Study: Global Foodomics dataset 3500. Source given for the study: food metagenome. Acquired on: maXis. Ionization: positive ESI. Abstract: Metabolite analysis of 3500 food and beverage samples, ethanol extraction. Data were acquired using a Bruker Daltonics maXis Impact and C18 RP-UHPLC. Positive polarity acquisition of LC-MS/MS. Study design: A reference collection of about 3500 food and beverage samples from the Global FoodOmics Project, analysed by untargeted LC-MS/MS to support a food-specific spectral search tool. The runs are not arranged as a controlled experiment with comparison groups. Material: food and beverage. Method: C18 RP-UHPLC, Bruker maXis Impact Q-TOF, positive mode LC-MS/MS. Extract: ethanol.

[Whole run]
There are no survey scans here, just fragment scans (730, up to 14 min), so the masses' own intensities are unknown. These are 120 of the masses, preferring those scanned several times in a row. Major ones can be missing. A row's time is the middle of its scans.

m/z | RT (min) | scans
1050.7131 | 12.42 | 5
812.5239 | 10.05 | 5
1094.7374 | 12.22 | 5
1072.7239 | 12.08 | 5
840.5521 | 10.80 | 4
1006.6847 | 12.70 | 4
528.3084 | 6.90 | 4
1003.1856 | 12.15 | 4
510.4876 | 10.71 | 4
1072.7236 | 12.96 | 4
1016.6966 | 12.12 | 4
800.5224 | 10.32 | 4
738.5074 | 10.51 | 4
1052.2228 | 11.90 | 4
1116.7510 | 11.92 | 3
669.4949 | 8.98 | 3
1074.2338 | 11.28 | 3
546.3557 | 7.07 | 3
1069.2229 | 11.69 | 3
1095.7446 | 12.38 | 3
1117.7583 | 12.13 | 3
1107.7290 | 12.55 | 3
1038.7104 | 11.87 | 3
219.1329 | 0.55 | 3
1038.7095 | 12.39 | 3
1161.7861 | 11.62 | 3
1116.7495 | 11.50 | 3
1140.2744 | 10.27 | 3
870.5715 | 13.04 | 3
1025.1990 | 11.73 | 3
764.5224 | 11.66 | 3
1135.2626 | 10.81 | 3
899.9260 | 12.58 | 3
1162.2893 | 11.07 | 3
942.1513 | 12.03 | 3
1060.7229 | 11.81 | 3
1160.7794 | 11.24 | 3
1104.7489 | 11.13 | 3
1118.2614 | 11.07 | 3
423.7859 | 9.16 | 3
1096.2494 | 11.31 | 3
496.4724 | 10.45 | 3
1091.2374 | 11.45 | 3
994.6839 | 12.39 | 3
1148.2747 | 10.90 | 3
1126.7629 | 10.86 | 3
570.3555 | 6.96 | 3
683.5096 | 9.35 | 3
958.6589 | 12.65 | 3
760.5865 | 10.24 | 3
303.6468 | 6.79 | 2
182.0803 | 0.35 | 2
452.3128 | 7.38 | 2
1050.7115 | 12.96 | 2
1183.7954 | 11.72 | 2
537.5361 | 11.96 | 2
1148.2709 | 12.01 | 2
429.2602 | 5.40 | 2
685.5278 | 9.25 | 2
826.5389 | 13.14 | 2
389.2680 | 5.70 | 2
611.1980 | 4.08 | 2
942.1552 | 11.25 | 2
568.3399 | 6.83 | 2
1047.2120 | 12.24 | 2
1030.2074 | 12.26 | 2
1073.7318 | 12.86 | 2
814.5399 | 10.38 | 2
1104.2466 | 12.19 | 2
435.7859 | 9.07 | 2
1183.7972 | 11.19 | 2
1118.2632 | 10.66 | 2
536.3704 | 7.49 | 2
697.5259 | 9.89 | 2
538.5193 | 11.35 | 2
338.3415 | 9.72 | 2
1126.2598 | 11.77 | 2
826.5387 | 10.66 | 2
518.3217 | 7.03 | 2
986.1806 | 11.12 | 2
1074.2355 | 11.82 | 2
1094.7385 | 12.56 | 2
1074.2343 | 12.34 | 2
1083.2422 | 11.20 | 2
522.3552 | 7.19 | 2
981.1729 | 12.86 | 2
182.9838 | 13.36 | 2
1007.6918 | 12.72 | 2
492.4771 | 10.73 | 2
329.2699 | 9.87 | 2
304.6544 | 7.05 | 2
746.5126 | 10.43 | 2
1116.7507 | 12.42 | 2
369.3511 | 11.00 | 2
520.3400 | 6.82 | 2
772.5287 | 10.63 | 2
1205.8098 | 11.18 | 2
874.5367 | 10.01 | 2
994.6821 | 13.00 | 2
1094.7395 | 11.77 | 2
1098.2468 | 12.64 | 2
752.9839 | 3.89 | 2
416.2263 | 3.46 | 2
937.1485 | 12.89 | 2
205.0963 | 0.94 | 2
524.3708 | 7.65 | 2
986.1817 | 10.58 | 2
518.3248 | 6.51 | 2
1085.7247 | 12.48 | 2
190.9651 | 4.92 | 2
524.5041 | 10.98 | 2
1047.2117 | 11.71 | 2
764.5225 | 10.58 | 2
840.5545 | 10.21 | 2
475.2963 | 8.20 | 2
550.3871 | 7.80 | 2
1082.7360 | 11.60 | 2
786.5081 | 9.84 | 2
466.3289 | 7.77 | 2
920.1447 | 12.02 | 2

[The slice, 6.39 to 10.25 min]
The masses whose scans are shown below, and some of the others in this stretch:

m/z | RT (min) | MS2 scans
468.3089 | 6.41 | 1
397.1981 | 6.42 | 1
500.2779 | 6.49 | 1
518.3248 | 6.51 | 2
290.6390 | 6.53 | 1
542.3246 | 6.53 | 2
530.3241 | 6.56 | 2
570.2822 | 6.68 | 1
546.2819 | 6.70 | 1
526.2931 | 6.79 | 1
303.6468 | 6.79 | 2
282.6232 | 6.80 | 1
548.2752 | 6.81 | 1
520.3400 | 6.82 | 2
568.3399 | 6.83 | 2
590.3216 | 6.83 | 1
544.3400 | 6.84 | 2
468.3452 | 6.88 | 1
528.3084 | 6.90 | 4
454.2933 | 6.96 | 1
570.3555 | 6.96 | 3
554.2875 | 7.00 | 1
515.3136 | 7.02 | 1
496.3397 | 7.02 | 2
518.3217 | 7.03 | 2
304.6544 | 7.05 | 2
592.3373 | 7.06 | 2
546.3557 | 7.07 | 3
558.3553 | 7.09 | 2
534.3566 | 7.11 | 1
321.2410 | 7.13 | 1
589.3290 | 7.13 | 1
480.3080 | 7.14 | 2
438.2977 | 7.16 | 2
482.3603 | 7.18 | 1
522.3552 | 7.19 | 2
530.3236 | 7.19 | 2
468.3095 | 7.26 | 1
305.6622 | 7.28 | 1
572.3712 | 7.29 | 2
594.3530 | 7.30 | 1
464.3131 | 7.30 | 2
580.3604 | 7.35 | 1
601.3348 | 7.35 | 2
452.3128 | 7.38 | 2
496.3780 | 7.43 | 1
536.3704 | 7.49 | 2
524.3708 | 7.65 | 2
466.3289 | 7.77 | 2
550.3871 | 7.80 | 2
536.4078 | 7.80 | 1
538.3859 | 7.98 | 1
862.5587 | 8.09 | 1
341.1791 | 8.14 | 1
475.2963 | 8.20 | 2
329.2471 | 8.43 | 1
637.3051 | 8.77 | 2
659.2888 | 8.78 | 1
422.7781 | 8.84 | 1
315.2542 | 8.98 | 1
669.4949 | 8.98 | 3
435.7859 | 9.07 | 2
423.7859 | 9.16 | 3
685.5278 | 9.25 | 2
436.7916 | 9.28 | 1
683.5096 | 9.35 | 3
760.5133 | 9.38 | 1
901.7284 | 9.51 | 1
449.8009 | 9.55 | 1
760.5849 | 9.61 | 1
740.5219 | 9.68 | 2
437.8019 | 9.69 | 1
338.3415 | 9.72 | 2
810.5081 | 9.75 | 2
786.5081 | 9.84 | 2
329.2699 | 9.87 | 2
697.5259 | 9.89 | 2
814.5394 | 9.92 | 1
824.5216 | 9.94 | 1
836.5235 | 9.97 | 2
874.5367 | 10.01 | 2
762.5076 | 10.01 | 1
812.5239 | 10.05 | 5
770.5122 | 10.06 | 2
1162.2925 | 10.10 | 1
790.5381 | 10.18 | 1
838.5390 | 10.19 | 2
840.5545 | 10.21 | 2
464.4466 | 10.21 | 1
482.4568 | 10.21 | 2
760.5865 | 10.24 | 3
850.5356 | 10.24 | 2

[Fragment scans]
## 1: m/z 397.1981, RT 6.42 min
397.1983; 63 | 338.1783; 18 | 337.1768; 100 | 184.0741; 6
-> Tentative composition C22H30NaO5+.

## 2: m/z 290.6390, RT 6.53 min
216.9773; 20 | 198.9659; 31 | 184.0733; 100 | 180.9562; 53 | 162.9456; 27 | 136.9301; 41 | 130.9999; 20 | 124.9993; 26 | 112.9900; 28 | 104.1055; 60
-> No confident formula. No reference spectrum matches.

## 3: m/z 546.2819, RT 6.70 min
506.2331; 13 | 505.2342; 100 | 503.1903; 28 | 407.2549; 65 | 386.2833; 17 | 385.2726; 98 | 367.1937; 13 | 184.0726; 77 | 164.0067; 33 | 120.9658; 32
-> Tentative composition C26H45NO9P+.

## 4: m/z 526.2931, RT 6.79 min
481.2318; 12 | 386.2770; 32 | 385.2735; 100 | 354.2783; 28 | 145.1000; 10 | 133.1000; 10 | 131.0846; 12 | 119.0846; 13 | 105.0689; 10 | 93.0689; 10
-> [M+H]+ of LPE 22:6, C27H44NO7P (rule-based lipid annotation).
Peak assignments: 93.0689 C7H9+ | 105.0689 C8H9+ | 119.0846 C9H11+ | 131.0846 C10H11+ | 133.1000 C10H13+ | 145.1000 C11H13+ | 354.2783 C24H36NO+ | 481.2318 C25H38O7P+ (loss of C2H7N)

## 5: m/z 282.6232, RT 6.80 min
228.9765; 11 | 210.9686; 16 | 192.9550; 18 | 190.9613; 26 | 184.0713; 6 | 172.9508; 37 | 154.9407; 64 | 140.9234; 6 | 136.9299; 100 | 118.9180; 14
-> Reads as inorganic or metal-containing ion.

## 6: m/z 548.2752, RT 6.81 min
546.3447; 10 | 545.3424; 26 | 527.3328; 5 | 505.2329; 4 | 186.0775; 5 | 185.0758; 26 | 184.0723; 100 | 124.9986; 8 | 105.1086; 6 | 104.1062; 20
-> Elutes with scan 4, and the two masses fit one molecule, C27H44NO7P, as [M+H]+ there and [M+Na]+ here. So this ion is probably C27H44NNaO7P+.
Peak assignments: 104.1062 C5H14NO+

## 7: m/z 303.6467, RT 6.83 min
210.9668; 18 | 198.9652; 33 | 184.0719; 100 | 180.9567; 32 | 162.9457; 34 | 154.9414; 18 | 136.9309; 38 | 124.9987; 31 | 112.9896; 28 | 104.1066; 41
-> No confident formula. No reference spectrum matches.

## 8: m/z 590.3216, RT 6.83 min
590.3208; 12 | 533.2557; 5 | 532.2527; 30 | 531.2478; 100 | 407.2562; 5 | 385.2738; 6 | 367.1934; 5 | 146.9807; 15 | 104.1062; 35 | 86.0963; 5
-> Tentatively the lipid LPC 22:6 (C30H50NO7P, [M+Na]+).
Peak assignments: 86.0963 C5H12N+ | 104.1062 C5H14NO+ | 146.9807 C2H5NaO4P+ | 407.2562 C27H35O3+ | 531.2478 C27H41NaO7P+ (loss of C3H9N) | 590.3208 C30H50NNaO7P+ (precursor)

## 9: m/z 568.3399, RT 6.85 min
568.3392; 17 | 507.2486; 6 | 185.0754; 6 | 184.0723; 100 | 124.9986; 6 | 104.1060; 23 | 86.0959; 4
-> Comes out with scan 8, and together they fit one molecule, C30H50NO7P, as [M+Na]+ there and [M+H]+ here. LPC 22:6, C30H50NO7P, [M+H]+; lysophosphatidylcholine by its class-specific fragments.
Peak assignments: 86.0959 C5H12N+ | 104.1060 C5H14NO+ | 124.9986 C2H6O4P+ | 184.0723 C5H15NO4P+ | 568.3392 C30H51NO7P+ (precursor)

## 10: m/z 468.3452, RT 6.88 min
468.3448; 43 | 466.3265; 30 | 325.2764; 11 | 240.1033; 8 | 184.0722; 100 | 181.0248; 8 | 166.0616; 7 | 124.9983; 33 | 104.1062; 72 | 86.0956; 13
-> Tentatively the lipid LPC O-15:0 (C23H50NO6P, [M+H]+).
Peak assignments: 86.0956 C5H12N+ | 104.1062 C5H14NO+ | 124.9983 C2H6O4P+ | 166.0616 C5H13NO3P+ | 181.0248 C5H10O5P+ | 184.0722 C5H15NO4P+ | 468.3448 C23H51NO6P+ (precursor)

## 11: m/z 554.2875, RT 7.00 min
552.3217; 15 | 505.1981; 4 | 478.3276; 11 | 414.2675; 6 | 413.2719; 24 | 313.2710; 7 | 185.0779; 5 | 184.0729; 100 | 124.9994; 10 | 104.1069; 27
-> Tentative composition C28H45NO8P+. Another ion of the same compound would help confirm this.
Peak assignments: 104.1069 C5H14NO+ | 124.9994 C2H6O4P+ | 184.0729 C5H15NO4P+ | 313.2710 C19H37O3+

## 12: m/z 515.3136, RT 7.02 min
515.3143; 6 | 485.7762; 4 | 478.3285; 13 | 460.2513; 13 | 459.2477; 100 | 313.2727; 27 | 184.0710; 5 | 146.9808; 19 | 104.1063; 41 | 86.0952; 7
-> Precursor loses C4H8 to 459.2477. Fragments with one fitting formula: 104.1063 C5H14NO+, 86.0952 C5H12N+. Often a marker: 104.1063 (choline); isomers are possible. No confident formula. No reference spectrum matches.

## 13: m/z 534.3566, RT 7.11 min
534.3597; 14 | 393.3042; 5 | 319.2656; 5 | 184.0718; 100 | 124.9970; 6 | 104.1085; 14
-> Tentatively the lipid LPC 19:2 (C27H52NO7P, [M+H]+).
Peak assignments: 184.0718 C5H15NO4P+

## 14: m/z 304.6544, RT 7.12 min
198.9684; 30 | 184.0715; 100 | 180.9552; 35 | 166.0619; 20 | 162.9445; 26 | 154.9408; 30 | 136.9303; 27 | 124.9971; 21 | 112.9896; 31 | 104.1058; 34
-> Fragments with one fitting formula: 104.1058 C5H14NO+. Often a marker: 104.1058 (choline); isomers are possible. No confident formula. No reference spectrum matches.

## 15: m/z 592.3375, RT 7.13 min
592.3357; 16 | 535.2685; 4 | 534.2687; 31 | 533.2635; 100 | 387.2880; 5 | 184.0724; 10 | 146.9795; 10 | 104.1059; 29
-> Tentatively the lipid LPC 22:5 (C30H52NO7P, [M+Na]+).
Peak assignments: 104.1059 C5H14NO+ | 387.2880 C25H39O3+ | 533.2635 C27H43NaO7P+ (loss of C3H9N) | 592.3357 C30H52NNaO7P+ (precursor)

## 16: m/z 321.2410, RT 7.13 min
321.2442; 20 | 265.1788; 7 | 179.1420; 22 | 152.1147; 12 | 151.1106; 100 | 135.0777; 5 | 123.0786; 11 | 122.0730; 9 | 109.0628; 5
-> C20H33O3+; most likely C20H32O3 as [M+H]+. No structure assigned.
Peak assignments: 123.0786 C8H11O+ | 151.1106 C10H15O+ | 179.1420 C12H19O+ | 265.1788 C16H25O3+ (loss of C4H8)
Possible structures for C20H32O3 [M+H]+ (probability): 0.42 11-(3,4-dimethyl-5-propylfuran-2-yl)undec-10-enoic acid, CCCc1oc(C=CCCCCCCCCC(=O)O)c(C)c1C | 0.58 other

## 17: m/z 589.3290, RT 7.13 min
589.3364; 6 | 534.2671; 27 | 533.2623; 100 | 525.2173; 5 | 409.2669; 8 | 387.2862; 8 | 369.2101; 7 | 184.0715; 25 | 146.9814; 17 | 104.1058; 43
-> Precursor loses C4H8 to 533.2623. Fragments with one fitting formula: 104.1058 C5H14NO+. Often a marker: 104.1058 (choline); isomers are possible. No confident formula. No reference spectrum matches.

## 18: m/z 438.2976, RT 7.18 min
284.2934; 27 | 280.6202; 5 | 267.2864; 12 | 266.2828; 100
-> C21H45NO6P+; most likely C21H44NO6P as [M+H]+. No structure assigned. Likely class: Glycerophospholipids.
Peak assignments: 266.2828 C18H36N+ | 284.2934 C18H38NO+

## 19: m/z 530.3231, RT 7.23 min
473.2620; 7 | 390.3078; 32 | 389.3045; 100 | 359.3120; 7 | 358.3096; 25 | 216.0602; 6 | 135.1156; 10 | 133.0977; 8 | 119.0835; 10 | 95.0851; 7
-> Probably LPE 22:4, C27H48NO7P, as [M+H]+.
Peak assignments: 95.0851 C7H11+ | 135.1156 C10H15+ | 358.3096 C24H40NO+ | 389.3045 C25H41O3+ | 473.2620 C24H42O7P+ (loss of C3H7N)

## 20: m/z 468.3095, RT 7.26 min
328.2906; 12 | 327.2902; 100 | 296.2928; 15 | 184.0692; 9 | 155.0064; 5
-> The ion is C22H47NO7P+. A better scan would help confirm this.

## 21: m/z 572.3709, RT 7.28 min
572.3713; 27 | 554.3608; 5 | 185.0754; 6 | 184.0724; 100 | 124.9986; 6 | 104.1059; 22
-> Level 3: LPC 22:4 | C30H54NO7P | [M+H]+.
Peak assignments: 104.1059 C5H14NO+ | 124.9986 C2H6O4P+ | 184.0724 C5H15NO4P+ | 572.3713 C30H55NO7P+ (precursor)

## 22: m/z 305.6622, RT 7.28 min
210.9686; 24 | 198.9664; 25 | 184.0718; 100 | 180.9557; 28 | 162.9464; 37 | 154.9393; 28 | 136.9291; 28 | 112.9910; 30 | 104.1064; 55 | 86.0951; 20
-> Fragments with one fitting formula: 104.1064 C5H14NO+, 86.0951 C5H12N+. Often a marker: 104.1064 (choline); isomers are possible. No confident formula. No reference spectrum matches.

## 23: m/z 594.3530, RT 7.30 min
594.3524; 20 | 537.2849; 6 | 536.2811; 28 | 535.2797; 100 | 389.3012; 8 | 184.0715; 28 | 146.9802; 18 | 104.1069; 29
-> Appears at about the same time as scan 21, and the two masses fit one molecule, C30H54NO7P, as [M+H]+ there and [M+Na]+ here. That would make the ion C30H54NNaO7P+.

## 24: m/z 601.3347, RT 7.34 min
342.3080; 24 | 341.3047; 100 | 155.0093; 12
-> Probably LPI 18:0, C27H53O12P, as [M+H]+.
Peak assignments: 155.0093 C3H8O5P+ | 341.3047 C21H41O3+

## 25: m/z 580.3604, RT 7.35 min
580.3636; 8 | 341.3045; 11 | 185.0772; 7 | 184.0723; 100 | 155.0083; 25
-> C28H55NO9P+; most likely C28H54NO9P as [M+H]+. No structure assigned. Likely class: Glycerophospholipids.
Peak assignments: 155.0083 C3H8O5P+ | 184.0723 C5H15NO4P+ | 341.3045 C21H41O3+ | 580.3636 C28H55NO9P+ (precursor)

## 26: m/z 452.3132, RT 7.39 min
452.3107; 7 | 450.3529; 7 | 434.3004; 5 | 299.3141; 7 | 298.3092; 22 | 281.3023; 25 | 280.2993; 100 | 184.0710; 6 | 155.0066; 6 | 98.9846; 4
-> Tentatively the lipid LPE O-17:1 (C22H46NO6P, [M+H]+).
Peak assignments: 184.0710 C5H15NO4P+ | 280.2993 C19H38N+ | 298.3092 C19H40NO+ | 434.3004 C22H45NO5P+ (loss of H2O) | 452.3107 C22H47NO6P+ (precursor)

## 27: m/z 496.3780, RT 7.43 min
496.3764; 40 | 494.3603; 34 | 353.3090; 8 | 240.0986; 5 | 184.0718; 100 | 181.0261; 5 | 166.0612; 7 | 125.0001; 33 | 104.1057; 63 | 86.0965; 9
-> Probably LPC O-17:0, C25H54NO6P, as [M+H]+.
Peak assignments: 86.0965 C5H12N+ | 104.1057 C5H14NO+ | 166.0612 C5H13NO3P+ | 184.0718 C5H15NO4P+ | 240.0986 C8H19NO5P+ | 496.3764 C25H55NO6P+ (precursor)

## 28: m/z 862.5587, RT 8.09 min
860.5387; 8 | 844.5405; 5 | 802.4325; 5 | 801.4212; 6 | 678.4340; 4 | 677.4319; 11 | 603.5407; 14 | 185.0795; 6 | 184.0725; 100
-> C48H81NO10P+; most likely C48H80NO10P as [M+H]+. No structure assigned. Likely class: Glycerophospholipids.
Peak assignments: 184.0725 C5H15NO4P+ | 185.0795 C9H13O4+ | 677.4319 C35H66O10P+ | 844.5405 C48H79NO9P+ (loss of H2O)

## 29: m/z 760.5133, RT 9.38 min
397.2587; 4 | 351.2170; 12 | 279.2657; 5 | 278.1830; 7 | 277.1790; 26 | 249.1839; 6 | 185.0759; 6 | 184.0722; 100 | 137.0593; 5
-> Probably PS 34:2, C40H74NO10P, as [M+H]+.
Peak assignments: 137.0593 C8H9O2+ | 184.0722 C5H15NO4P+ | 249.1839 C16H25O2+ | 277.1790 C17H25O3+ | 279.2657 C19H35O+ | 351.2170 C23H29NO2+•

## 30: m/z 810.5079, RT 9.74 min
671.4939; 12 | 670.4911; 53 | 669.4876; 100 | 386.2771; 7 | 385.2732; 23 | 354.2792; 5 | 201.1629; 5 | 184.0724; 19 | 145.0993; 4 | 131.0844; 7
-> The ion is C47H73NO8P+.

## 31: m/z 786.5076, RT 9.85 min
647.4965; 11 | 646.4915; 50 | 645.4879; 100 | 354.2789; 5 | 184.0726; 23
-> The ion is C45H73NO8P+.

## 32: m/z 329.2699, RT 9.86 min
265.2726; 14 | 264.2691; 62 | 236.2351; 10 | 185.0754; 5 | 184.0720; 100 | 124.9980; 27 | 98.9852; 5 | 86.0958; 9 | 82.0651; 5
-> Fragments with one fitting formula: 86.0958 C5H12N+, 82.0651 C5H8N+. No confident formula. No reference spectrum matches.

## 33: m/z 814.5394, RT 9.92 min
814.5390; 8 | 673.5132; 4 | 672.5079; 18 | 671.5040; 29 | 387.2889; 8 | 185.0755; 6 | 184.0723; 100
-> Tentative composition C47H77NO8P+.
Peak assignments: 184.0723 C5H15NO4P+ | 672.5079 C41H71NO4P+

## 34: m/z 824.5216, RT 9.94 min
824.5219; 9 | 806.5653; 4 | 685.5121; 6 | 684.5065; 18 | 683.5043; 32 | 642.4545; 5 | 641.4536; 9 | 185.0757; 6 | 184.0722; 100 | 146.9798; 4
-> Tentative composition C46H76NNaO8P+. Likely class: Glycerophospholipids. A better scan would help confirm this.
Peak assignments: 146.9798 C2H5NaO4P+ | 824.5219 C46H76NNaO8P+ (precursor)

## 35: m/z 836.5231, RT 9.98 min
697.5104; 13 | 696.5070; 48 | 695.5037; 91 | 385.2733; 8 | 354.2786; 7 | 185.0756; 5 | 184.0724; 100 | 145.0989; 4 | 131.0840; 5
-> Tentative composition C49H75NO8P+. Likely class: Glycerophospholipids.
Peak assignments: 131.0840 C10H11+ | 184.0724 C5H15NO4P+ | 354.2786 C24H36NO+ | 696.5070 C43H71NO4P+

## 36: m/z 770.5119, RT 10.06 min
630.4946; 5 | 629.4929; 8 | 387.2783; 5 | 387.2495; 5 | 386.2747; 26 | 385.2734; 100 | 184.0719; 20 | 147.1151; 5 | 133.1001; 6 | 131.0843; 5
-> Tentative composition C45H73NO7P+. Likely class: Glycerophospholipids.
Peak assignments: 131.0843 C10H11+ | 133.1001 C10H13+ | 147.1151 C11H15+ | 184.0719 C5H15NO4P+ | 630.4946 C39H69NO3P+

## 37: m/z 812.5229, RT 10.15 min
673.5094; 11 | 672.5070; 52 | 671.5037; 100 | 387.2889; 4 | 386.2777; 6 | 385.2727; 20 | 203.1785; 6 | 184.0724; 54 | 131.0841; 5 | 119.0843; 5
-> The ion is C47H75NO8P+. Likely class: Glycerophospholipids.
Peak assignments: 119.0843 C9H11+ | 131.0841 C10H11+ | 184.0724 C5H15NO4P+ | 203.1785 C15H23+ | 385.2727 C25H37O3+ | 672.5070 C41H71NO4P+

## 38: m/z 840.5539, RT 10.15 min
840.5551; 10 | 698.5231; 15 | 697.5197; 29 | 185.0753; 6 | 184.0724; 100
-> Tentative composition C49H79NO8P+. Likely class: Glycerophospholipids.
Peak assignments: 184.0724 C5H15NO4P+ | 698.5231 C43H73NO4P+ | 840.5551 C49H79NO8P+ (precursor)

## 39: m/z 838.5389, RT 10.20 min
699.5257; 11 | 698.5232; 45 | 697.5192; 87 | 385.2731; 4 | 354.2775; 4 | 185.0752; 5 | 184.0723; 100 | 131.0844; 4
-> Tentative composition C49H77NO8P+. Likely class: Glycerophospholipids.
Peak assignments: 131.0844 C10H11+ | 184.0723 C5H15NO4P+ | 354.2775 C24H36NO+ | 698.5232 C43H73NO4P+

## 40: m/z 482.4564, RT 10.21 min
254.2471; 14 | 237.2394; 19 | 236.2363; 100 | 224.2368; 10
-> Probably Cer 30:1;O2, C30H59NO3, as [M+H]+.
Peak assignments: 224.2368 C15H30N+ | 236.2363 C16H30N+ | 254.2471 C16H32NO+

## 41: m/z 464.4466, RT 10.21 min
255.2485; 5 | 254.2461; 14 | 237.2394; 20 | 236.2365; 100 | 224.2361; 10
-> Tentatively the lipid Cer 30:1;O2 (C30H59NO3, [M+H-H2O]+).
Peak assignments: 224.2361 C15H30N+ | 236.2365 C16H30N+ | 254.2461 C16H32NO+

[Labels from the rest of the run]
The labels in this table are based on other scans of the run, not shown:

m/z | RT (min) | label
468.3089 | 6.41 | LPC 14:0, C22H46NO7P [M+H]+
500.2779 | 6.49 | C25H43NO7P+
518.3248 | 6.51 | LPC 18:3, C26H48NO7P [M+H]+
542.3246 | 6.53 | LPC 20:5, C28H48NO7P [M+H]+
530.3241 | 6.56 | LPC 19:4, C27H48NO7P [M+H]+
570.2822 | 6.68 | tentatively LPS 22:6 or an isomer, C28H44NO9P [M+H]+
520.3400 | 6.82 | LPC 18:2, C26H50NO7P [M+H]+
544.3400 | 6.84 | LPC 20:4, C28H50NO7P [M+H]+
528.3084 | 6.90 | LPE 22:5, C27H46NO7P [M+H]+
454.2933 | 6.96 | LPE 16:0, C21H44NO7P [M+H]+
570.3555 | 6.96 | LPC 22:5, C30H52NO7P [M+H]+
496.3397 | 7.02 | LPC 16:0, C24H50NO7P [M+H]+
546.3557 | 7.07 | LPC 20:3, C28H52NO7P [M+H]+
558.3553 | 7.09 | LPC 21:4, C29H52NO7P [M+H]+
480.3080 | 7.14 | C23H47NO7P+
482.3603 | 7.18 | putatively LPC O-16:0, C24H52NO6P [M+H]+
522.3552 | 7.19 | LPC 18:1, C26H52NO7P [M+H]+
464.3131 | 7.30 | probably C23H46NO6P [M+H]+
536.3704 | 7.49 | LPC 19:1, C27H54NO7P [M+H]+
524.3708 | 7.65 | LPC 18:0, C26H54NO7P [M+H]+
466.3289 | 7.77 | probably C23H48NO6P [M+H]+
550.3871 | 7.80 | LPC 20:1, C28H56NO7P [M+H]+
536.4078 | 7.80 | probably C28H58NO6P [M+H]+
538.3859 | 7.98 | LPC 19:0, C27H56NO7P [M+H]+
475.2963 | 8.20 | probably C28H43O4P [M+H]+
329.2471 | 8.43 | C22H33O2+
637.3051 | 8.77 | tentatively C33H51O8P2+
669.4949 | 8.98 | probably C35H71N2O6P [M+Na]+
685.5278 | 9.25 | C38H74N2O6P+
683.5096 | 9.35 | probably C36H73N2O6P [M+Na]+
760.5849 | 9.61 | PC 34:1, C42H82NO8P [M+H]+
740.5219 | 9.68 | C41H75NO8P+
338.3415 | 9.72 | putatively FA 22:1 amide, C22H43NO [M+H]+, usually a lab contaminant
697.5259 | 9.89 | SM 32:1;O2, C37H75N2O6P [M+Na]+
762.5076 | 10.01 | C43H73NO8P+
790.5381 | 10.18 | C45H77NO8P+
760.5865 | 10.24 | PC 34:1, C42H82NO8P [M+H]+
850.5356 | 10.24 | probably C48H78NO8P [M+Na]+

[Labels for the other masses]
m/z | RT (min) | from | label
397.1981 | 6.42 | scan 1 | tentatively C22H30NaO5+
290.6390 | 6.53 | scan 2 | no label
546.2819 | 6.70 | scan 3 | tentatively C26H45NO9P+
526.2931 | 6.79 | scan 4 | LPE 22:6, C27H44NO7P [M+H]+
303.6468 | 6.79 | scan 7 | no label
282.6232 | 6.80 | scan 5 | probably an inorganic or metal-containing ion
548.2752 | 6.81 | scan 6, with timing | probably [M+Na]+ of the molecule that gives 526.2931 (LPE 22:6)
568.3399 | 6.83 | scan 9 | LPC 22:6, C30H50NO7P [M+H]+
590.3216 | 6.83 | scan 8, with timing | probably [M+Na]+ of the molecule that gives 568.3399 (LPC 22:6)
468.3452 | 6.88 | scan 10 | tentatively LPC O-15:0, C23H50NO6P [M+H]+
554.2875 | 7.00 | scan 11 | tentatively C28H45NO8P+
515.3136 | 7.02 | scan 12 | no label
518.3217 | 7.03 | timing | probably [M+Na]+ of the molecule that gives 496.3397 (LPC 16:0)
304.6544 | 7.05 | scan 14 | no label
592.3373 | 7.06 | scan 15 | tentatively LPC 22:5, C30H52NO7P [M+Na]+
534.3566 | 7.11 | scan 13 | tentatively LPC 19:2, C27H52NO7P [M+H]+
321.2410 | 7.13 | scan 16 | probably C20H32O3 [M+H]+
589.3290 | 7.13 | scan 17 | no label
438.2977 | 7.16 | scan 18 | probably C21H44NO6P [M+H]+
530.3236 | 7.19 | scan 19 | likely LPE 22:4, C27H48NO7P [M+H]+
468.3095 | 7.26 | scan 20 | probably C22H47NO7P+
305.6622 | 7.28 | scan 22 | no label
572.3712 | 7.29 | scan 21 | LPC 22:4, C30H54NO7P [M+H]+
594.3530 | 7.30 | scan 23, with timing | probably [M+Na]+ of the molecule that gives 572.3712 (LPC 22:4)
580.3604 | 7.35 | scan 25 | probably C28H54NO9P [M+H]+
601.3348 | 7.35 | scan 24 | likely LPI 18:0, C27H53O12P [M+H]+
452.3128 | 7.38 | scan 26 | tentatively LPE O-17:1, C22H46NO6P [M+H]+
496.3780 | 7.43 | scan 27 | likely LPC O-17:0, C25H54NO6P [M+H]+
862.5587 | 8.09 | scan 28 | probably C48H80NO10P [M+H]+
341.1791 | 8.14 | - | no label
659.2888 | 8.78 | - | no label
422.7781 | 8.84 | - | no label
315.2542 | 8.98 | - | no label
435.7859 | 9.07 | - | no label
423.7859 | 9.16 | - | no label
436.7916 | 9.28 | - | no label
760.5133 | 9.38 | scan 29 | likely PS 34:2, C40H74NO10P [M+H]+
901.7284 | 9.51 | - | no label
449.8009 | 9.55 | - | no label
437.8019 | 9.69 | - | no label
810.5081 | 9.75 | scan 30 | probably C47H73NO8P+
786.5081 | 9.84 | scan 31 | probably C45H73NO8P+
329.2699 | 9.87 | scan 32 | no label
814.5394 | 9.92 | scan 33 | tentatively C47H77NO8P+
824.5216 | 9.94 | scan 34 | tentatively C46H76NNaO8P+
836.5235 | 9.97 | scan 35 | tentatively C49H75NO8P+
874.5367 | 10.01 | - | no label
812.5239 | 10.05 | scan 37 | C47H75NO8P+
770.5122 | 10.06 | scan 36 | tentatively C45H73NO7P+
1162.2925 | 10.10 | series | likely a PEG-type polymer or detergent, one of a series with steps of C2H4O
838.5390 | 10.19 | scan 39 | tentatively C49H77NO8P+
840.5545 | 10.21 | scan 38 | tentatively C49H79NO8P+
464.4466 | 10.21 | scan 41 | tentatively Cer 30:1;O2, C30H59NO3 [M+H-H2O]+
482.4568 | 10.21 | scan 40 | likely Cer 30:1;O2, C30H59NO3 [M+H]+

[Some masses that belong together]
- At 6.79 min, 2 masses probably come from one molecule, LPE 22:6 (C27H44NO7P): 526.2931 [M+H]+ and 548.2752 [M+Na]+.
- At 6.83 min, 2 masses probably come from one molecule, LPC 22:6 (C30H50NO7P): 568.3399 [M+H]+ and 590.3216 [M+Na]+.
- At 7.02 min, 2 masses probably come from one molecule, LPC 16:0 (C24H50NO7P): 496.3397 [M+H]+ and 518.3217 [M+Na]+.
- At 7.29 min, 2 masses probably come from one molecule, LPC 22:4 (C30H54NO7P): 572.3712 [M+H]+ and 594.3530 [M+Na]+.